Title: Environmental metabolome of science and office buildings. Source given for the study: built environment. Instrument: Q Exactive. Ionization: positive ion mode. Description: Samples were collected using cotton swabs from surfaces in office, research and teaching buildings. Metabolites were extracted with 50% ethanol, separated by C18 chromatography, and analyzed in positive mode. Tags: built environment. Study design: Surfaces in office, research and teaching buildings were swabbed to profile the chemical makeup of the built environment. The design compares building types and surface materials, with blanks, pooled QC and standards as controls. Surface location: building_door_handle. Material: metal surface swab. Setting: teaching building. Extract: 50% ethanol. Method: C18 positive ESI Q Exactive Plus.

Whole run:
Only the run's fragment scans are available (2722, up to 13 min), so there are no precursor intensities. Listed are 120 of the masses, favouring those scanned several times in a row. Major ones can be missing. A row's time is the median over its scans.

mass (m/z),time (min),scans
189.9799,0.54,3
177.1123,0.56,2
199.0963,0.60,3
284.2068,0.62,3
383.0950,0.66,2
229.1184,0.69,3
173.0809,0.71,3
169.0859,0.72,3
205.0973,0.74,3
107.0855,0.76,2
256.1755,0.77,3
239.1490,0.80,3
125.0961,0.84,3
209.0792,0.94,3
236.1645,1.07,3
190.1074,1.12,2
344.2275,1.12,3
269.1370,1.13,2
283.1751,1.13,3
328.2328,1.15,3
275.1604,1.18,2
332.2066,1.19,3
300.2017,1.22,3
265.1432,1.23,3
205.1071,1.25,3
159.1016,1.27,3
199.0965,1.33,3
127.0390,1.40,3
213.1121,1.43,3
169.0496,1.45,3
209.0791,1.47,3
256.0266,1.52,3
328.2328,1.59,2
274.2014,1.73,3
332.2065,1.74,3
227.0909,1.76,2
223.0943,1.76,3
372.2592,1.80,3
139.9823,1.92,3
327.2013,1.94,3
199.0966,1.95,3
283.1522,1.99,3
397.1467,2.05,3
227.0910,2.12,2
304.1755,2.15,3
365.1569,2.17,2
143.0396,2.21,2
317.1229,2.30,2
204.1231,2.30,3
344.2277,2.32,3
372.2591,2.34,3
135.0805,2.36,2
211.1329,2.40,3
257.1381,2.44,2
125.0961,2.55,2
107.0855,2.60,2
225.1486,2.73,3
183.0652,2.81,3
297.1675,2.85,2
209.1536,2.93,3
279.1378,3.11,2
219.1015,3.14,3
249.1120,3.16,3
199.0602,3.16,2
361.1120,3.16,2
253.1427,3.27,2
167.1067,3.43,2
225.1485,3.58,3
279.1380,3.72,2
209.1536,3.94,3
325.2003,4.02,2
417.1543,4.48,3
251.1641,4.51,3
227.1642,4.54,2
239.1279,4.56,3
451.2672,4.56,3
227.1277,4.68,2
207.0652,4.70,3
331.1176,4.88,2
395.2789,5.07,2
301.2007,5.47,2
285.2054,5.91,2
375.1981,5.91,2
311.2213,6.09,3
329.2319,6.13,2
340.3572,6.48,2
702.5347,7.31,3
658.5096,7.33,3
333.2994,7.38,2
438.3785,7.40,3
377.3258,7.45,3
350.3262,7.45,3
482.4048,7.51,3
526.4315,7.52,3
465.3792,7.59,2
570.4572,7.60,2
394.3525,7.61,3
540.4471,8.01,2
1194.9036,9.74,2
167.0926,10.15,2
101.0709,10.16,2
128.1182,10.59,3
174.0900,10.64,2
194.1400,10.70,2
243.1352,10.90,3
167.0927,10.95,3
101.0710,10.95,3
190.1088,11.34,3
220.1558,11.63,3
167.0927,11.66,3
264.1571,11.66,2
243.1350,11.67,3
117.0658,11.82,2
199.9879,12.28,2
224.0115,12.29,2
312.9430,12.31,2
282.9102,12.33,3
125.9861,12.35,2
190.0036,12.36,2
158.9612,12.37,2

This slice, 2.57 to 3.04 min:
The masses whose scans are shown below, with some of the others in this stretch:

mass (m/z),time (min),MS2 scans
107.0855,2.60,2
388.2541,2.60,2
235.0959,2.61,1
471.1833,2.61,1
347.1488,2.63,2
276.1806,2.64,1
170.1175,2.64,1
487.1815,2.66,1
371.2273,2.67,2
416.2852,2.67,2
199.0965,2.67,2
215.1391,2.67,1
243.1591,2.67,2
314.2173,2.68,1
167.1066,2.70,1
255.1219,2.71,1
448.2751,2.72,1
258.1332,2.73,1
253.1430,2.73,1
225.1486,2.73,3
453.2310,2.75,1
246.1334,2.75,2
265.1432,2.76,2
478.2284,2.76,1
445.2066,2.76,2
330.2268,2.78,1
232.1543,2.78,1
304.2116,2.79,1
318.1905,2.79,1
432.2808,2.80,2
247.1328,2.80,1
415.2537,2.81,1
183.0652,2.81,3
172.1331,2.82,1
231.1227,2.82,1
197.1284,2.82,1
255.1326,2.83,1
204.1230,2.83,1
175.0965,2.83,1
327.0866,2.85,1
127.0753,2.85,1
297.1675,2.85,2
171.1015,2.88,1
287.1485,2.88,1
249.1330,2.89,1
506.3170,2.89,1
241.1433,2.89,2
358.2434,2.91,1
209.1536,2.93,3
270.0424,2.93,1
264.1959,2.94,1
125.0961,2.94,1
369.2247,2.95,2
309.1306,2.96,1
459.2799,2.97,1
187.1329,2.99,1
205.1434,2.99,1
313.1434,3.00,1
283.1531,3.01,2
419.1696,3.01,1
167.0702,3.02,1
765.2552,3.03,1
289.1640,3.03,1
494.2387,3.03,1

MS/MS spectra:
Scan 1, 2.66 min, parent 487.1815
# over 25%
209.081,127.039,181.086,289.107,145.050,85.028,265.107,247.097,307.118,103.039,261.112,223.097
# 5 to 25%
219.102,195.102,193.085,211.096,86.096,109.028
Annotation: Level 4: C22H31O12+.
Fragment ions:
- m/z 85.028 C4H5O2+
- m/z 103.039 C4H7O3+
- m/z 109.028 C6H5O2+
- m/z 127.039 C6H7O3+
- m/z 145.050 C6H9O4+
- m/z 181.086 C10H13O3+
- m/z 193.085 C11H13O3+
- m/z 195.102 C11H15O3+
- m/z 209.081 C11H13O4+
- m/z 211.096 C11H15O4+
- m/z 219.102 C13H15O3+
- m/z 223.097 C12H15O4+
- m/z 247.097 C14H15O4+
- m/z 261.112 C15H17O4+
- m/z 265.107 C14H17O5+
- m/z 289.107 C16H17O5+
- m/z 307.118 C16H19O6+

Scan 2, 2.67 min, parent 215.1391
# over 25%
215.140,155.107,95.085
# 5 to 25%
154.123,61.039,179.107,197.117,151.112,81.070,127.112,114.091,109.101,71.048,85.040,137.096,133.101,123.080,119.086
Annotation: Ion C10H19N2O3+, likely [M+H]+ of C10H18N2O3; structure open. (p = 0.92).
Ranked candidates for C10H18N2O3 [M+H]+:
- Dethiobiotin, CC1NC(=O)NC1CCCCCC(=O)O, p=0.32
- none of these, p=0.68
Fragment ions:
- m/z 71.048 C4H7O+
- m/z 81.070 C6H9+
- m/z 85.040 C3H5N2O+
- m/z 95.085 C7H11+
- m/z 109.101 C8H13+
- m/z 114.091 C6H12NO+
- m/z 119.086 C9H11+
- m/z 123.080 C8H11O+ (C2H8N2O2 lost)
- m/z 127.112 C8H15O+ (C2H4N2O2 lost)
- m/z 137.096 C9H13O+ (CH6N2O2 lost)
- m/z 154.123 C9H16NO+ (CH3NO2 lost)
- m/z 155.107 C9H15O2+ (CH4N2O lost)
- m/z 215.140 precursor

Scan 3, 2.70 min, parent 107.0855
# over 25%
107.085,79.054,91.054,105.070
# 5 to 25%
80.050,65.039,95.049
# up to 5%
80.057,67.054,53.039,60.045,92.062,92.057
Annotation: Composition C8H11+; not identified further. (p = 1.00).
Fragment ions:
- m/z 53.039 C4H5+ (C4H6 lost)
- m/z 65.039 C5H5+ (C3H6 lost)
- m/z 67.054 C5H7+ (C3H4 lost)
- m/z 79.054 C6H7+ (C2H4 lost)
- m/z 91.054 C7H7+ (CH4 lost)
- m/z 107.085 precursor

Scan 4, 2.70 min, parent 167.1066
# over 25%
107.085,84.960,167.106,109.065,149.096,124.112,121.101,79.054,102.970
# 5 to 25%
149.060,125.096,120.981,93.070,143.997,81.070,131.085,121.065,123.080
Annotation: Composition C10H15O2+; not identified further. (p = 1.00).
Fragment ions:
- m/z 79.054 C6H7+ (C4H8O2 lost)
- m/z 81.070 C6H9+ (C4H6O2 lost)
- m/z 93.070 C7H9+ (C3H6O2 lost)
- m/z 107.085 C8H11+ (C2H4O2 lost)
- m/z 109.065 C7H9O+ (C3H6O lost)
- m/z 121.065 C8H9O+ (C2H6O lost)
- m/z 121.101 C9H13+ (CH2O2 lost)
- m/z 123.080 C8H11O+ (C2H4O lost)
- m/z 125.096 C8H13O+ (C2H2O lost)
- m/z 131.085 C10H11+ (2 H2O lost)
- m/z 149.096 C10H13O+ (H2O lost)
- m/z 167.106 precursor

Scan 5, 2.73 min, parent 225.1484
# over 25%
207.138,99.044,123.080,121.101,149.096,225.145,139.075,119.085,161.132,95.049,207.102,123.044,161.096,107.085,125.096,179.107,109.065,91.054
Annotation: Composition C13H21O3+; not identified further. (p = 1.00).
Fragment ions:
- m/z 91.054 C7H7+
- m/z 95.049 C6H7O+
- m/z 99.044 C5H7O2+
- m/z 107.085 C8H11+
- m/z 109.065 C7H9O+
- m/z 119.085 C9H11+
- m/z 121.101 C9H13+
- m/z 123.044 C7H7O2+
- m/z 123.080 C8H11O+
- m/z 125.096 C8H13O+
- m/z 139.075 C8H11O2+ (C5H10O lost)
- m/z 149.096 C10H13O+ (C3H8O2 lost)
- m/z 161.096 C11H13O+
- m/z 161.132 C12H17+ (CH2O2 + H2O lost)
- m/z 179.107 C11H15O2+ (C2H6O lost)
- m/z 207.138 C13H19O2+ (H2O lost)

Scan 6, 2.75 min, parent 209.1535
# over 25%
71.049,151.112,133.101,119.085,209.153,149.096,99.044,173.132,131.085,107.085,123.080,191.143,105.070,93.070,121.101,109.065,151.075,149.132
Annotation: Composition C13H21O2+; not identified further. (p = 1.00).
Fragment ions:
- m/z 71.049 C4H7O+
- m/z 93.070 C7H9+
- m/z 99.044 C5H7O2+
- m/z 105.070 C8H9+
- m/z 107.085 C8H11+
- m/z 109.065 C7H9O+
- m/z 119.085 C9H11+ (C4H10O2 lost)
- m/z 121.101 C9H13+ (C4H8O2 lost)
- m/z 123.080 C8H11O+ (C5H10O lost)
- m/z 131.085 C10H11+
- m/z 133.101 C10H13+ (C3H8O2 lost)
- m/z 149.096 C10H13O+ (C3H8O lost)
- m/z 149.132 C11H17+ (C2H4O2 lost)
- m/z 151.075 C9H11O2+ (C4H10 lost)
- m/z 151.112 C10H15O+ (C3H6O lost)
- m/z 173.132 C13H17+ (2 H2O lost)
- m/z 191.143 C13H19O+ (H2O lost)
- m/z 209.153 precursor

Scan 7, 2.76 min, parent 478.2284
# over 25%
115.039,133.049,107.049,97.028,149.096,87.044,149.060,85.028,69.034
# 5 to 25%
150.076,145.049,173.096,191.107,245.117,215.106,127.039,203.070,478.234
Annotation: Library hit: CC(CCc1ccc(O)cc1)OC1OC(COC2OCC(O)(CO)C2O)C(O)C(O)C1O; C21H32O11; [M+NH4]+. Regioisomers cannot be ruled out by MS2. Class: Fatty Acyls.
Fragment ions:
- m/z 69.034 C4H5O+
- m/z 85.028 C4H5O2+
- m/z 87.044 C4H7O2+
- m/z 97.028 C5H5O2+
- m/z 107.049 C7H7O+
- m/z 115.039 C5H7O3+
- m/z 127.039 C6H7O3+
- m/z 133.049 C5H9O4+
- m/z 145.049 C6H9O4+
- m/z 149.060 C9H9O2+
- m/z 149.096 C10H13O+
- m/z 150.076 C5H12NO4+
- m/z 173.096 C12H13O+
- m/z 191.107 C12H15O2+
- m/z 203.070 C12H11O3+
- m/z 215.106 C14H15O2+
- m/z 245.117 C15H17O3+

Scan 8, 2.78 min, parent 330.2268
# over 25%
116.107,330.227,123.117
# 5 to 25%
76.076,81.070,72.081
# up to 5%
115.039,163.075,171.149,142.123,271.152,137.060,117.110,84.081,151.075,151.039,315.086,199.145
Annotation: Ion C17H32NO5+, likely [M+H]+ of C17H31NO5; structure open. (p = 0.93). Likely class: Fatty Acyls.
Ranked candidates for C17H31NO5 [M+H]+:
- COCCN1C(C)(C)CC(OC(=O)CCCC(=O)O)CC1(C)C (in silico), p=0.09
- COCCN1C(C)(C)CC(OC(=O)CCC(=O)OC)CC1(C)C (in silico), p=0.06
- none of these, p=0.85
Fragment ions:
- m/z 72.081 C4H10N+
- m/z 76.076 C3H10NO+
- m/z 81.070 C6H9+
- m/z 115.039 C5H7O3+
- m/z 116.107 C6H14NO+
- m/z 123.117 C9H15+
- m/z 142.123 C8H16NO+
- m/z 163.075 C10H11O2+
- m/z 330.227 precursor

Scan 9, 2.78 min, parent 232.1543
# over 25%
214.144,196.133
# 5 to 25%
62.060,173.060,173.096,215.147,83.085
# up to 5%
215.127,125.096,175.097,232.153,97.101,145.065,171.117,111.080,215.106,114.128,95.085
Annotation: Composition C11H22NO4+; not identified further. (p = 1.00).
Fragment ions:
- m/z 62.060 C2H8NO+
- m/z 83.085 C6H11+
- m/z 125.096 C8H13O+
- m/z 175.097 C8H15O4+ (C3H7N lost)
- m/z 196.133 C11H18NO2+ (2 H2O lost)
- m/z 214.144 C11H20NO3+ (H2O lost)
- m/z 215.127 C11H19O4+ (NH3 lost)
- m/z 232.153 precursor

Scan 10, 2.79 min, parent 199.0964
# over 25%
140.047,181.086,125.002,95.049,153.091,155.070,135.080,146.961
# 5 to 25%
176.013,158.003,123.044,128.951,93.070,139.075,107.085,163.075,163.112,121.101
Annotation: Composition C10H15O4+; not identified further. (p = 0.99).
Fragment ions:
- m/z 93.070 C7H9+
- m/z 95.049 C6H7O+
- m/z 107.085 C8H11+ (C2H4O4 lost)
- m/z 121.101 C9H13+ (CH2O4 lost)
- m/z 123.044 C7H7O2+ (C3H8O2 lost)
- m/z 135.080 C9H11O+ (CH2O2 + H2O lost)
- m/z 139.075 C8H11O2+ (C2H4O2 lost)
- m/z 140.047 C7H8O3+•
- m/z 153.091 C9H13O2+ (CH2O2 lost)
- m/z 155.070 C8H11O3+ (C2H4O lost)
- m/z 163.075 C10H11O2+ (2 H2O lost)
- m/z 181.086 C10H13O3+ (H2O lost)

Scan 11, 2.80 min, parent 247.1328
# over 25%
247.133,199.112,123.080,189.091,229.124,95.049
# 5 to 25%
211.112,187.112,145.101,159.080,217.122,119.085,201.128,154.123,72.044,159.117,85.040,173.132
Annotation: Composition C15H19O3+; not identified further. (p = 1.00).
Fragment ions:
- m/z 95.049 C6H7O+
- m/z 119.085 C9H11+
- m/z 123.080 C8H11O+
- m/z 145.101 C11H13+
- m/z 159.080 C11H11O+ (C4H8O2 lost)
- m/z 159.117 C12H15+ (C3H4O3 lost)
- m/z 173.132 C13H17+ (C2H2O3 lost)
- m/z 187.112 C13H15O+ (C2H4O2 lost)
- m/z 189.091 C12H13O2+ (C3H6O lost)
- m/z 199.112 C14H15O+ (CH4O2 lost)
- m/z 201.128 C14H17O+ (CH2O2 lost)
- m/z 211.112 C15H15O+ (2 H2O lost)
- m/z 217.122 C14H17O2+ (CH2O lost)
- m/z 247.133 precursor

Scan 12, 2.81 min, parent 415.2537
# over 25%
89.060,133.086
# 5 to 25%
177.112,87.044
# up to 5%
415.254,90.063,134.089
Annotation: [M+H]+, C18H38O10, OCCOCCOCCOCCOCCOCCOCCOCCOCCO, Nonaethylene glycol [level 2]. Compound class: Organic oxygen compounds > Organooxygen compounds.
Fragment ions:
- m/z 87.044 C4H7O2+
- m/z 89.060 C4H9O2+ from *CCOCCO
- m/z 133.086 C6H13O3+ from *CCOCCOCCO
- m/z 177.112 C8H17O4+ from *CCOCCOCCOCCO
- m/z 415.254 precursor

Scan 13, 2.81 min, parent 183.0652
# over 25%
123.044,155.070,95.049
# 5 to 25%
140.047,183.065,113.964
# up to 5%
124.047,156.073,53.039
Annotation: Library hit: Syringaldehyde; C9H10O4; [M+H]+; COc1cc(C=O)cc(OC)c1O. Compound class: Phenols.
Fragment ions:
- m/z 53.039 C4H5+
- m/z 95.049 C6H7O+ (C3H4O3 lost)
- m/z 123.044 C7H7O2+ (C2H4O2 lost)
- m/z 140.047 C7H8O3+•
- m/z 155.070 C8H11O3+ (CO lost)
- m/z 183.065 precursor

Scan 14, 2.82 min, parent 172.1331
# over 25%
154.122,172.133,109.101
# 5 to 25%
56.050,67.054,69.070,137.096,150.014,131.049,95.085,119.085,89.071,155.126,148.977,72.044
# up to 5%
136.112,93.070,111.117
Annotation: Composition C9H18NO2+; not identified further. (p = 1.00).
Fragment ions:
- m/z 56.050 C3H6N+
- m/z 67.054 C5H7+
- m/z 69.070 C5H9+
- m/z 72.044 C3H6NO+
- m/z 93.070 C7H9+
- m/z 95.085 C7H11+ (C2H7NO2 lost)
- m/z 109.101 C8H13+ (CH5NO2 lost)
- m/z 111.117 C8H15+ (CH3NO2 lost)
- m/z 119.085 C9H11+ (2 H2O + NH3 lost)
- m/z 136.112 C9H14N+ (2 H2O lost)
- m/z 137.096 C9H13O+ (H2O + NH3 lost)
- m/z 154.122 C9H16NO+ (H2O lost)
- m/z 172.133 precursor

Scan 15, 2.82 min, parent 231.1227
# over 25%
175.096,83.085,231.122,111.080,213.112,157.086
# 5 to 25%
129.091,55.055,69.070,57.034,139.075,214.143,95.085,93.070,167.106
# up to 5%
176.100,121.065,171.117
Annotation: Composition C11H19O5+; not identified further. (p = 1.00).
Fragment ions:
- m/z 55.055 C4H7+
- m/z 57.034 C3H5O+
- m/z 69.070 C5H9+
- m/z 83.085 C6H11+
- m/z 93.070 C7H9+
- m/z 95.085 C7H11+
- m/z 111.080 C7H11O+
- m/z 121.065 C8H9O+
- m/z 129.091 C7H13O2+
- m/z 139.075 C8H11O2+ (C3H8O3 lost)
- m/z 157.086 C8H13O3+ (C3H6O2 lost)
- m/z 167.106 C10H15O2+ (CH2O2 + H2O lost)
- m/z 175.096 C8H15O4+ (C3H4O lost)
- m/z 213.112 C11H17O4+ (H2O lost)
- m/z 231.122 precursor

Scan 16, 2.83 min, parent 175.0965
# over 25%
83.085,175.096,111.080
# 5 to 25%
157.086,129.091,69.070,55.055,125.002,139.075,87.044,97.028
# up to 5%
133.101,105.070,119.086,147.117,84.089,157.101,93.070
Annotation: Composition C8H15O4+; not identified further. (p = 1.00). Likely class: Fatty Acyls.
Fragment ions:
- m/z 55.055 C4H7+
- m/z 69.070 C5H9+
- m/z 83.085 C6H11+ (C2H4O4 lost)
- m/z 87.044 C4H7O2+ (C4H8O2 lost)
- m/z 97.028 C5H5O2+
- m/z 111.080 C7H11O+ (CH2O2 + H2O lost)
- m/z 129.091 C7H13O2+ (CH2O2 lost)
- m/z 139.075 C8H11O2+ (2 H2O lost)
- m/z 157.086 C8H13O3+ (H2O lost)
- m/z 175.096 precursor

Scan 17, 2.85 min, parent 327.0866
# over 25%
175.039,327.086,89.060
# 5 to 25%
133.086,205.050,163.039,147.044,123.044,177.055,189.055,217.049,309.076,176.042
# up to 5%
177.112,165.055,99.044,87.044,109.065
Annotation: Composition C18H15O6+; not identified further. (p = 1.00). Likely class: Flavonoids.
Fragment ions:
- m/z 123.044 C7H7O2+
- m/z 147.044 C9H7O2+
- m/z 163.039 C9H7O3+
- m/z 175.039 C10H7O3+
- m/z 177.055 C10H9O3+
- m/z 189.055 C11H9O3+
- m/z 205.050 C11H9O4+
- m/z 217.049 C12H9O4+
- m/z 309.076 C18H13O5+ (H2O lost)
- m/z 327.086 precursor

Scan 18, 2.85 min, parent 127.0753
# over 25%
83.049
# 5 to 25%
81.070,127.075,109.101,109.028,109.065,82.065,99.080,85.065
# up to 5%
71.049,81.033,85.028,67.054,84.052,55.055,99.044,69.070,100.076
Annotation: Composition C7H11O2+; not identified further. (p = 1.00).
Fragment ions:
- m/z 55.055 C4H7+ (C3H4O2 lost)
- m/z 67.054 C5H7+ (C2H4O2 lost)
- m/z 71.049 C4H7O+ (C3H4O lost)
- m/z 81.033 C5H5O+ (C2H6O lost)
- m/z 81.070 C6H9+ (CH2O2 lost)
- m/z 83.049 C5H7O+ (C2H4O lost)
- m/z 85.028 C4H5O2+ (C3H6 lost)
- m/z 85.065 C5H9O+ (C2H2O lost)
- m/z 99.080 C6H11O+ (CO lost)
- m/z 109.065 C7H9O+ (H2O lost)
- m/z 127.075 precursor

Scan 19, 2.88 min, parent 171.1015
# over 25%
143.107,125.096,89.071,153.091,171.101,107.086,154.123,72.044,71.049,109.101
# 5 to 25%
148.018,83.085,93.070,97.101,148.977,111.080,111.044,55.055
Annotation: Composition C9H15O3+; not identified further. (p = 1.00).
Fragment ions:
- m/z 55.055 C4H7+
- m/z 71.049 C4H7O+
- m/z 83.085 C6H11+ (C3H4O3 lost)
- m/z 93.070 C7H9+ (C2H6O3 lost)
- m/z 97.101 C7H13+ (C2H2O3 lost)
- m/z 107.086 C8H11+ (CH2O2 + H2O lost)
- m/z 109.101 C8H13+ (CH2O3 lost)
- m/z 111.044 C6H7O2+ (C3H8O lost)
- m/z 111.080 C7H11O+ (C2H4O2 lost)
- m/z 125.096 C8H13O+ (CH2O2 lost)
- m/z 143.107 C8H15O2+ (CO lost)
- m/z 153.091 C9H13O2+ (H2O lost)
- m/z 171.101 precursor

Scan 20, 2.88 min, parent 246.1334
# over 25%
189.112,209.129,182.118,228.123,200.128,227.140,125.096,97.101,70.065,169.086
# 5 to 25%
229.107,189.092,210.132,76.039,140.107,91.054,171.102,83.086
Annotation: Ion C11H20NO5+, likely [M+H]+ of C11H19NO5; structure open. (p = 0.98). Likely class: Carboxylic acids and derivatives.
Ranked candidates for C11H19NO5 [M+H]+:
- 9-(carboxymethylamino)-9-oxononanoic acid, O=C(O)CCCCCCCC(=O)NCC(=O)O (in silico), p=0.22
- none of these, p=0.78
Fragment ions:
- m/z 70.065 C4H8N+
- m/z 76.039 C2H6NO2+
- m/z 83.086 C6H11+
- m/z 91.054 C7H7+
- m/z 97.101 C7H13+
- m/z 125.096 C8H13O+
- m/z 140.107 C8H14NO+
- m/z 169.086 C9H13O3+ (C2H7NO2 lost)
- m/z 171.102 C9H15O3+ (C2H5NO2 lost)
- m/z 182.118 C10H16NO2+ (CH2O2 + H2O lost)
- m/z 189.112 C9H17O4+ (C2H3NO lost)
- m/z 200.128 C10H18NO3+ (CH2O2 lost)
- m/z 228.123 C11H18NO4+ (H2O lost)
- m/z 229.107 C11H17O5+ (NH3 lost)

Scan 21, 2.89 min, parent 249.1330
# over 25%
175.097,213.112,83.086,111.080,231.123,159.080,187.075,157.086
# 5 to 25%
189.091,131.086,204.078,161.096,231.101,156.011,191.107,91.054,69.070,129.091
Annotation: A weak lead: MG 8:1;O2, C11H20O6, [M+H]+. (p = 0.55).
Fragment ions:
- m/z 69.070 C5H9+
- m/z 83.086 C6H11+
- m/z 91.054 C7H7+
- m/z 111.080 C7H11O+
- m/z 129.091 C7H13O2+
- m/z 131.086 C10H11+
- m/z 157.086 C8H13O3+ (C3H8O3 lost)
- m/z 159.080 C11H11O+
- m/z 175.097 C8H15O4+ (C3H6O2 lost)
- m/z 213.112 C11H17O4+ (2 H2O lost)
- m/z 231.123 C11H19O5+ (H2O lost)

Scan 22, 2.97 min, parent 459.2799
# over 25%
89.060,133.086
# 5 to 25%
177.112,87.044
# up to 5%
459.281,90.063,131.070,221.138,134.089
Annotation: Tentative: decaethylene glycol (C20H42O11, [M+H]+), OCCOCCOCCOCCOCCOCCOCCOCCOCCOCCO, or a close isomer. Class: Organooxygen compounds.
Fragment ions:
- m/z 87.044 C4H7O2+
- m/z 89.060 C4H9O2+
- m/z 131.070 C6H11O3+
- m/z 133.086 C6H13O3+
- m/z 177.112 C8H17O4+
- m/z 221.138 C10H21O5+
- m/z 459.281 precursor

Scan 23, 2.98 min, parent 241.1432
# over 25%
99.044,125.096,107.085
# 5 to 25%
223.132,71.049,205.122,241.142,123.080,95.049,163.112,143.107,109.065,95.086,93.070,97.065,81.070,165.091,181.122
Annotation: Ion C13H21O4+, likely [M+H]+ of C13H20O4; structure open. (p = 0.84).
Fragment ions:
- m/z 71.049 C4H7O+
- m/z 81.070 C6H9+
- m/z 93.070 C7H9+
- m/z 95.049 C6H7O+
- m/z 95.086 C7H11+
- m/z 97.065 C6H9O+
- m/z 99.044 C5H7O2+
- m/z 107.085 C8H11+
- m/z 109.065 C7H9O+
- m/z 123.080 C8H11O+
- m/z 125.096 C8H13O+
- m/z 143.107 C8H15O2+ (C5H6O2 lost)
- m/z 163.112 C11H15O+ (C2H6O3 lost)
- m/z 165.091 C10H13O2+ (C3H8O2 lost)
- m/z 181.122 C11H17O2+ (C2H4O2 lost)
- m/z 205.122 C13H17O2+ (2 H2O lost)
- m/z 223.132 C13H19O3+ (H2O lost)
- m/z 241.142 precursor

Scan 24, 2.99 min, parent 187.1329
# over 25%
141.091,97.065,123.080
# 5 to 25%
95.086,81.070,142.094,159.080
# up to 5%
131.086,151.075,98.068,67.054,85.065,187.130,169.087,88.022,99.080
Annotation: Composition C10H19O3+; not identified further. (p = 1.00).
Fragment ions:
- m/z 81.070 C6H9+
- m/z 95.086 C7H11+ (C3H8O3 lost)
- m/z 97.065 C6H9O+ (C4H10O2 lost)
- m/z 123.080 C8H11O+
- m/z 141.091 C8H13O2+ (C2H6O lost)

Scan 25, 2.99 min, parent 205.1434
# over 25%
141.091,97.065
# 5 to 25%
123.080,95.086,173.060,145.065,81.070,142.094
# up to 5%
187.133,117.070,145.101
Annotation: Ion C10H21O4+, likely [M+H]+ of C10H20O4; structure open. (p = 0.98).
Fragment ions:
- m/z 81.070 C6H9+
- m/z 95.086 C7H11+
- m/z 97.065 C6H9O+
- m/z 123.080 C8H11O+
- m/z 141.091 C8H13O2+

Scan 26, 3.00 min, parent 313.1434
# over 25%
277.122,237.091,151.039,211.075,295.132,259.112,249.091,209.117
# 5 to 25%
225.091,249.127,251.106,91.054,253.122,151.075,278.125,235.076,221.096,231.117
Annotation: Composition C19H21O4+; not identified further. (p = 1.00).
Fragment ions:
- m/z 91.054 C7H7+
- m/z 151.039 C8H7O3+
- m/z 151.075 C9H11O2+
- m/z 209.117 C12H17O3+
- m/z 211.075 C14H11O2+
- m/z 221.096 C16H13O+ (C3H8O3 lost)
- m/z 225.091 C15H13O2+ (C4H8O2 lost)
- m/z 231.117 C18H15+
- m/z 235.076 C16H11O2+
- m/z 237.091 C16H13O2+ (C3H8O2 lost)
- m/z 249.091 C17H13O2+
- m/z 249.127 C18H17O+ (CH2O2 + H2O lost)
- m/z 251.106 C17H15O2+ (C2H6O2 lost)
- m/z 253.122 C17H17O2+ (C2H4O2 lost)
- m/z 259.112 C19H15O+ (3 H2O lost)
- m/z 277.122 C19H17O2+ (2 H2O lost)
- m/z 295.132 C19H19O3+ (H2O lost)

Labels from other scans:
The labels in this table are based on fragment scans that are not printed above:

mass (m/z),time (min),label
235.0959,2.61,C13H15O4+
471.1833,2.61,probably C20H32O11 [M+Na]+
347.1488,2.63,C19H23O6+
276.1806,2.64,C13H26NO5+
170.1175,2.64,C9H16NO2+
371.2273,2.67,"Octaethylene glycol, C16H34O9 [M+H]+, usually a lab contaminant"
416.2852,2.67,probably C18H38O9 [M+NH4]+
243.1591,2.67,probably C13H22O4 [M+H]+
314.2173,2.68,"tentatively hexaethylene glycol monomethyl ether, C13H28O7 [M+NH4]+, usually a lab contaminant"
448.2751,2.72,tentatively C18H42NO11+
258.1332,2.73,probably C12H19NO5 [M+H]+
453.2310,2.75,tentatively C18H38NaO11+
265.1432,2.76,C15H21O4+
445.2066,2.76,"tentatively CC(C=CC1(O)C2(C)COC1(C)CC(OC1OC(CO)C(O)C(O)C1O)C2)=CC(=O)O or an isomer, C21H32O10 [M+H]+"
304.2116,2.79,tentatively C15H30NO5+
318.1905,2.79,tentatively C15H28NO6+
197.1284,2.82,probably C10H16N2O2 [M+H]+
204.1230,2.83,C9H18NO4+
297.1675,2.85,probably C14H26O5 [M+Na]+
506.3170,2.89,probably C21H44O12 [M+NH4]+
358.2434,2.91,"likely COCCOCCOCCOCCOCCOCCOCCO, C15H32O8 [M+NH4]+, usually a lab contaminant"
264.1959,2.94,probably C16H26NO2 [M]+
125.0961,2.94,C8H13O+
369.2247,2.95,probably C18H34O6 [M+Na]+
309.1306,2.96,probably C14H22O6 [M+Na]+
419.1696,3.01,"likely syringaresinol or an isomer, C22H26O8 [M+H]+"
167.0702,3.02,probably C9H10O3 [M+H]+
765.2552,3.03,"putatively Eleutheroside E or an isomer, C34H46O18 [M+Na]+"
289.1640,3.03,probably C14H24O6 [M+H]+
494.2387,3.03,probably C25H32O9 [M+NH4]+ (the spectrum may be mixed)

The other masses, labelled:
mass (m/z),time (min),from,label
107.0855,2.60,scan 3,C8H11+
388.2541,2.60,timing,"probably [M+NH4]+ of the molecule that gives 371.2273 (Octaethylene glycol), usually a lab contaminant"
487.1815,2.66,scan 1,C22H31O12+
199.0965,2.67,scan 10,C10H15O4+
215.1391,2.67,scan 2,probably C10H18N2O3 [M+H]+
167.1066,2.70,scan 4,C10H15O2+
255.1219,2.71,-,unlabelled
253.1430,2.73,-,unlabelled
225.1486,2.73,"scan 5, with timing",probably [M+H-H2O]+ of the molecule that gives 243.1591 (C13H22O4)
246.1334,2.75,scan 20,probably C11H19NO5 [M+H]+
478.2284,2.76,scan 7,"putatively CC(CCc1ccc(O)cc1)OC1OC(COC2OCC(O)(CO)C2O)C(O)C(O)C1O or an isomer, C21H32O11 [M+NH4]+"
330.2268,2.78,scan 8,probably C17H31NO5 [M+H]+
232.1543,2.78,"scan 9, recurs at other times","C11H22NO4+ (perhaps background, or a peak's tail)"
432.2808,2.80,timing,"probably [M+NH4]+ of the molecule that gives 415.2537 (putatively Nonaethylene glycol), usually a lab contaminant"
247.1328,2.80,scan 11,C15H19O3+
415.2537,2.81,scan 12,"putatively Nonaethylene glycol, C18H38O10 [M+H]+, usually a lab contaminant"
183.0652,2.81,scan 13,"putatively Syringaldehyde, C9H10O4 [M+H]+"
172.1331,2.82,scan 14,C9H18NO2+
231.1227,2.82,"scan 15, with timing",probably [M+H-H2O]+ of the molecule that gives 249.1330 (tentatively MG 8:1;O2)
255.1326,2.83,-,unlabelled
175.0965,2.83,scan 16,C8H15O4+
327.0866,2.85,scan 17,C18H15O6+
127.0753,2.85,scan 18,C7H11O2+
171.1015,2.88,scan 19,C9H15O3+
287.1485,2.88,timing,probably [M+H]+ of the molecule that gives 309.1306 (C14H22O6)
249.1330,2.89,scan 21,"tentatively MG 8:1;O2, C11H20O6 [M+H]+"
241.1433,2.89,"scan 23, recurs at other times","probably C13H20O4 [M+H]+ (perhaps background, or a peak's tail)"
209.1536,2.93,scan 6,C13H21O2+
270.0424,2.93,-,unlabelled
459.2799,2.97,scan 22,"tentatively decaethylene glycol or an isomer, C20H42O11 [M+H]+, usually a lab contaminant"
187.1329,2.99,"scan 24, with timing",probably [M+H-H2O]+ of the molecule that gives 205.1434 (C10H20O4)
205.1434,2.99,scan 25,probably C10H20O4 [M+H]+
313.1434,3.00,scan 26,C19H21O4+
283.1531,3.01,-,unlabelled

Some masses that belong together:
- At 2.67 min, 2 masses probably come from one molecule, Octaethylene glycol (C16H34O9), usually a lab contaminant: 371.2273 [M+H]+ and 388.2541 [M+NH4]+.
- At 2.67 min, 2 masses probably come from one molecule, C13H22O4: 243.1591 [M+H]+ and 225.1486 [M+H-H2O]+.
- At 2.81 min, 2 masses probably come from one molecule, putatively Nonaethylene glycol (C18H38O10), usually a lab contaminant: 415.2537 [M+H]+ and 432.2808 [M+NH4]+.
- At 2.89 min, 2 masses probably come from one molecule, tentatively MG 8:1;O2 (C11H20O6): 249.1330 [M+H]+ and 231.1227 [M+H-H2O]+.
- At 2.96 min, 2 masses probably come from one molecule, C14H22O6: 309.1306 [M+Na]+ and 287.1485 [M+H]+.
- At 2.99 min, 2 masses probably come from one molecule, C10H20O4: 205.1434 [M+H]+ and 187.1329 [M+H-H2O]+.